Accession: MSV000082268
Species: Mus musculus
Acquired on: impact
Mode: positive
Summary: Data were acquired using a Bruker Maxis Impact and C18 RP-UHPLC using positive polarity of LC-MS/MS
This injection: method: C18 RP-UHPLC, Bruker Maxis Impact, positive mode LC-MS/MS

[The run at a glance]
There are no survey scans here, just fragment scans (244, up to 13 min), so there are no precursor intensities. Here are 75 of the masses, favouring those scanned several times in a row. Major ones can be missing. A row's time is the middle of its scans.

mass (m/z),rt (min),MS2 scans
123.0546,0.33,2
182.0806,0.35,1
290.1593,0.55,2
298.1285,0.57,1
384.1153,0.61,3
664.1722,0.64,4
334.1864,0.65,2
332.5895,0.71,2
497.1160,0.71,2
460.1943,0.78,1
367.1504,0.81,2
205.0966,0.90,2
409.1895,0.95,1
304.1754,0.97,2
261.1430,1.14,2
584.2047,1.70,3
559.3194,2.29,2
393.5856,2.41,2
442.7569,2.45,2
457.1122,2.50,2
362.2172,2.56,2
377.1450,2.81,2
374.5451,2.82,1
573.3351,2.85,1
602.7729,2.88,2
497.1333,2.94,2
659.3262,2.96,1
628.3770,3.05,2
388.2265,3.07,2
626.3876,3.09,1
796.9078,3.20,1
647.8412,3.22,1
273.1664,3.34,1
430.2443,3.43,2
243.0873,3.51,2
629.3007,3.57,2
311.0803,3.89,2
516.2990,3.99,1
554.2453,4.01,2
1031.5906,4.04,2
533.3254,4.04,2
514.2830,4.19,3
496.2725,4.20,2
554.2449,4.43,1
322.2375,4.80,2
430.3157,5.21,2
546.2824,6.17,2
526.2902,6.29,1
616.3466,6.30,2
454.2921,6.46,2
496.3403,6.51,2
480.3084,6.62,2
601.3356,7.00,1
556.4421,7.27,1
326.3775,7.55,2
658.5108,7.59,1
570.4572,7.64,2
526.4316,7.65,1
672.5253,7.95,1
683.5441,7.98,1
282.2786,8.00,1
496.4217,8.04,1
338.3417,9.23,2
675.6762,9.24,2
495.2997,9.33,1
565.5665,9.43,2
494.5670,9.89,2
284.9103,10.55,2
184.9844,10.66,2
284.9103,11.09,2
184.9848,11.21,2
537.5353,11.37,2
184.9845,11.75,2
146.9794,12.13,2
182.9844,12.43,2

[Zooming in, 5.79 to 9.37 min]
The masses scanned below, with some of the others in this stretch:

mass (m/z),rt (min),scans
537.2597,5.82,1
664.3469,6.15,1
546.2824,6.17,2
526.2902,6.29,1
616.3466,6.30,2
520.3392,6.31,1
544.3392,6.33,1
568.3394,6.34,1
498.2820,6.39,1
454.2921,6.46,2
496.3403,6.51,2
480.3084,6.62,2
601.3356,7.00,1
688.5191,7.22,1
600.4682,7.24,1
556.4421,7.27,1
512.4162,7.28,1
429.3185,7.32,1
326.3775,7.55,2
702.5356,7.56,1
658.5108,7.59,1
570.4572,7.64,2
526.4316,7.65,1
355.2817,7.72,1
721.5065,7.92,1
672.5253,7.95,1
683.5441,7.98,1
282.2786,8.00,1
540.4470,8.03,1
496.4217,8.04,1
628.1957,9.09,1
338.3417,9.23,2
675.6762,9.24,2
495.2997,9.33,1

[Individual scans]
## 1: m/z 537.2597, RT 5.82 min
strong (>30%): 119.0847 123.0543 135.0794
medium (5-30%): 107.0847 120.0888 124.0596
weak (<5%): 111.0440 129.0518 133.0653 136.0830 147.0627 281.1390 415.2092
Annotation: Fragments with one fitting formula: 119.0847 C9H11+, 107.0847 C8H11+.

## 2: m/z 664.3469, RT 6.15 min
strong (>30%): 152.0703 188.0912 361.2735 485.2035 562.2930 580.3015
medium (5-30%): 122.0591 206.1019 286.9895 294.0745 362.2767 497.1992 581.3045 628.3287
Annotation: Likely formula C31H54NO12P ([M+H]+, ion C31H55NO12P+).
Peak assignments:
- m/z 122.0591 C7H8NO+
- m/z 152.0703 C8H10NO2+
- m/z 188.0912 C8H14NO4+
- m/z 206.1019 C8H16NO5+
- m/z 294.0745 C17H12NO4+
- m/z 361.2735 C23H37O3+
- m/z 497.1992 C20H36NO11P+•
- m/z 580.3015 C30H47NO8P+
Possible structures for C31H54NO12P [M+H]+ (probability):
- CCCCCC=CCC=CCC=CCC=CCCCC(=O)OC(CO)COP(=O)(O)OCCNCC1(O)OCC(O)C(O)C1O (in silico): 13%
- CCCCCC=CCC=CCC=CCC=CCCCC(=O)OCC(O)COP(=O)(O)OCCNCC1(O)OCC(O)C(O)C1O (in silico): 6%
- something else: 81%

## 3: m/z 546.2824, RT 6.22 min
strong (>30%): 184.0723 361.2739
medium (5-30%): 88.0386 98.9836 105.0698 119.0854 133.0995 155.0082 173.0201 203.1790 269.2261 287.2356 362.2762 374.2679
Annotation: A weak lead: LPS 20:4, C26H44NO9P, [M+H]+.
Peak assignments:
- m/z 88.0386 C3H6NO2+
- m/z 98.9836 H4O4P+
- m/z 105.0698 C8H9+
- m/z 119.0854 C9H11+
- m/z 173.0201 C3H10O6P+
- m/z 184.0723 C5H15NO4P+
- m/z 203.1790 C15H23+
- m/z 269.2261 C20H29+
- m/z 287.2356 C20H31O+
- m/z 361.2739 C23H37O3+
- m/z 374.2679 C23H36NO3+

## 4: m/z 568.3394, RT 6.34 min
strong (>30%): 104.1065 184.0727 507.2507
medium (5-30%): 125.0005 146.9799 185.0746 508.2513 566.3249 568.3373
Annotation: Likely the lipid LPC 22:6 (C30H50NO7P, [M+H]+).
Peak assignments:
- m/z 104.1065 C5H14NO+
- m/z 184.0727 C5H15NO4P+
- m/z 568.3373 C30H51NO7P+ precursor

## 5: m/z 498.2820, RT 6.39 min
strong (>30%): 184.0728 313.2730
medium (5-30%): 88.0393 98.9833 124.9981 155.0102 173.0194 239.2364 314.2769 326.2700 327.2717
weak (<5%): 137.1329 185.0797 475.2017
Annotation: A weak lead: LPS 16:0, C22H44NO9P, [M+H]+.
Peak assignments:
- m/z 88.0393 C3H6NO2+
- m/z 98.9833 H4O4P+
- m/z 155.0102 C3H8O5P+
- m/z 173.0194 C3H10O6P+
- m/z 184.0728 C5H15NO4P+
- m/z 239.2364 C16H31O+
- m/z 313.2730 C19H37O3+

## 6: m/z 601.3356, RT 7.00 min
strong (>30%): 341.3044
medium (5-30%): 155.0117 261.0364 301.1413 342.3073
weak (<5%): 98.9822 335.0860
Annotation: Likely the lipid LPI 18:0 (C27H53O12P, [M+H]+).
Peak assignments:
- m/z 261.0364 C6H14O9P+
- m/z 301.1413 C18H21O4+
- m/z 341.3044 C21H41O3+

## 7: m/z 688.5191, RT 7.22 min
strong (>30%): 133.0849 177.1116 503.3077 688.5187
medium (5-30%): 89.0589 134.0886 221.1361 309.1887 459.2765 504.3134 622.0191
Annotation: Likely formula C34H70O12 ([M+NH4]+, ion C34H74NO12+).
Peak assignments:
- m/z 89.0589 C4H9O2+
- m/z 133.0849 C6H13O3+
- m/z 177.1116 C8H17O4+
- m/z 309.1887 C14H29O7+
- m/z 459.2765 C20H43O11+
- m/z 688.5187 C34H74NO12+ precursor
Possible structures for C34H70O12 [M+NH4]+ (probability):
- CCCCCCCCCCCCOCCOCCOCCOCCOCCOCCOCCOCCOCCOCCOCCO: 36%
- CCCCCCCCCCC(C)OCCOCCOCCOCCOCCOCCOCCOCCOCCOCCOCCO (in silico): 4%
- something else: 60%

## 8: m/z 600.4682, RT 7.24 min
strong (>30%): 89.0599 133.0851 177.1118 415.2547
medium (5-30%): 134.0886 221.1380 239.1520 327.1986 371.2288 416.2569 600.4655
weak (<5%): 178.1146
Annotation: [M+NH4]+ of C30H62O10; probably Polidocanol, CCCCCCCCCCCCOCCOCCOCCOCCOCCOCCOCCOCCOCCO or a near isomer. Class: Organooxygen compounds.
Peak assignments:
- m/z 89.0599 C4H9O2+
- m/z 133.0851 C6H13O3+
- m/z 177.1118 C8H17O4+
- m/z 221.1380 C10H21O5+
- m/z 327.1986 C14H31O8+
- m/z 600.4655 C30H66NO10+ precursor

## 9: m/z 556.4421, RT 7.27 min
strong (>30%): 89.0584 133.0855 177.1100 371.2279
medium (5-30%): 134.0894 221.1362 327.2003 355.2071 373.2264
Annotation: Tentatively Octaethylene glycol monododecyl ether, CCCCCCCCCCCCOCCOCCOCCOCCOCCOCCOCCOCCO or a related isomer (C28H58O9, [M+NH4]+). A better scan would help confirm this.
Peak assignments:
- m/z 89.0584 C4H9O2+
- m/z 133.0855 C6H13O3+
- m/z 221.1362 C10H21O5+
- m/z 327.2003 C14H31O8+

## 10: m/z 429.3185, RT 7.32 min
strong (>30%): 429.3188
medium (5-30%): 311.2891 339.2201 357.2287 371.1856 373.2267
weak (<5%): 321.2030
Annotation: Tentative composition C24H45O6+. A better scan would help confirm this.

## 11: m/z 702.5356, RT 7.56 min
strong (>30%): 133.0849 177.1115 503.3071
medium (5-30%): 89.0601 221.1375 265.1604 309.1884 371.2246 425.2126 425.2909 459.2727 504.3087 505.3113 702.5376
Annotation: Tentative composition C35H76NO12+.
Peak assignments:
- m/z 89.0601 C4H9O2+
- m/z 133.0849 C6H13O3+
- m/z 177.1115 C8H17O4+
- m/z 221.1375 C10H21O5+
- m/z 309.1884 C14H29O7+
- m/z 371.2246 C16H35O9+
- m/z 702.5376 C35H76NO12+ precursor
Possible structures for C35H72O12 [M+NH4]+ (probability):
- CCCCCCCCCCCCCOCCOCCOCCOCCOCCOCCOCCOCCOCCOCCOCCO: 26%
- CCCCCCCCCCCC(C)OCCOCCOCCOCCOCCOCCOCCOCCOCCOCCOCCO (in silico): 4%
- something else: 70%

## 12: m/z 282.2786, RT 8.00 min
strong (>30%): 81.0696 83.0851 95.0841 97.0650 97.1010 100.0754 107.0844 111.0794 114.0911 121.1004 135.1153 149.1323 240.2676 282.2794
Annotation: A weak lead: FA 18:1 amide, C18H35NO, [M+H]+.
Peak assignments:
- m/z 81.0696 C6H9+
- m/z 83.0851 C6H11+
- m/z 95.0841 C7H11+
- m/z 97.0650 C6H9O+
- m/z 97.1010 C7H13+
- m/z 100.0754 C5H10NO+
- m/z 107.0844 C8H11+
- m/z 111.0794 C7H11O+
- m/z 114.0911 C6H12NO+
- m/z 121.1004 C9H13+
- m/z 135.1153 C10H15+
- m/z 149.1323 C11H17+
- m/z 240.2676 C16H34N+
- m/z 282.2794 C18H36NO+ precursor

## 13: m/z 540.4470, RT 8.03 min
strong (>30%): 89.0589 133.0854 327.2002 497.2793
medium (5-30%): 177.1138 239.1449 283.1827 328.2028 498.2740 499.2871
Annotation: Likely formula C28H58O8 ([M+NH4]+, ion C28H62NO8+).
Peak assignments:
- m/z 327.2002 C14H31O8+
Possible structures for C28H58O8 [M+NH4]+ (probability):
- CCCCCCCCCCCCCCOCCOCCOCCOCCOCCOCCOCCO: 36%
- CCCCCCCCCCCCC(C)OCCOCCOCCOCCOCCOCCOCCO (in silico): 5%
- something else: 59%

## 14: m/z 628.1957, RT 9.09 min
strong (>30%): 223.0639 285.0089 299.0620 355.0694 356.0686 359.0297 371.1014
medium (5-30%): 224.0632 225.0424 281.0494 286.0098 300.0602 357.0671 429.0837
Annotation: Likely siloxane background ion.

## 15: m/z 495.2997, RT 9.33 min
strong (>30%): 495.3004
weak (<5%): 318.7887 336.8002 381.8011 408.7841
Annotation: Tentative composition C33H39N2O2+. A better scan would help confirm this.

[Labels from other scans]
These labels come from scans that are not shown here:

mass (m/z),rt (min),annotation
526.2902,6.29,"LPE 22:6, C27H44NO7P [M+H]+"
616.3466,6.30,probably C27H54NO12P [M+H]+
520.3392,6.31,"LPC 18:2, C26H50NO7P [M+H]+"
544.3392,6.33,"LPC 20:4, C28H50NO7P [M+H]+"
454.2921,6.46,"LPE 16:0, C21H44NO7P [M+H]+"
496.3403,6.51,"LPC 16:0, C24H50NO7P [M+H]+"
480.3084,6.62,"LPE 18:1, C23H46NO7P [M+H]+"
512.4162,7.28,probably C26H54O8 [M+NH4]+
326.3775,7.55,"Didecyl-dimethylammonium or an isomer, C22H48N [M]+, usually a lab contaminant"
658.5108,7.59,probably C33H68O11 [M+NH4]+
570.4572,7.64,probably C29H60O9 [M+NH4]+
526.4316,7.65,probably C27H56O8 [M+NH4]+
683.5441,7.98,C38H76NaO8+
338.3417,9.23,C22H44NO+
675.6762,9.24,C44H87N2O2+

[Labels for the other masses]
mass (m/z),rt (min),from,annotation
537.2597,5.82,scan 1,no label
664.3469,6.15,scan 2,probably C31H54NO12P [M+H]+
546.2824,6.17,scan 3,"tentatively LPS 20:4, C26H44NO9P [M+H]+"
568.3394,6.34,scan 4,"likely LPC 22:6, C30H50NO7P [M+H]+"
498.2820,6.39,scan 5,"tentatively LPS 16:0, C22H44NO9P [M+H]+"
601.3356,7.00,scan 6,"likely LPI 18:0, C27H53O12P [M+H]+"
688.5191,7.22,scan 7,probably C34H70O12 [M+NH4]+
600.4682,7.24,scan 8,"likely Polidocanol or an isomer, C30H62O10 [M+NH4]+, usually a lab contaminant"
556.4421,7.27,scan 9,"tentatively Octaethylene glycol monododecyl ether or an isomer, C28H58O9 [M+NH4]+, usually a lab contaminant"
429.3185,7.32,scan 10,tentatively C24H45O6+
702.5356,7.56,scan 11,tentatively C35H76NO12+
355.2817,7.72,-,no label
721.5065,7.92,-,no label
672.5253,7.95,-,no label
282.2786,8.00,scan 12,"tentatively FA 18:1 amide, C18H35NO [M+H]+, usually a lab contaminant"
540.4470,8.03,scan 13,probably C28H58O8 [M+NH4]+
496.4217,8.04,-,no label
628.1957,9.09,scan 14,probably a siloxane background ion
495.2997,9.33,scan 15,tentatively C33H39N2O2+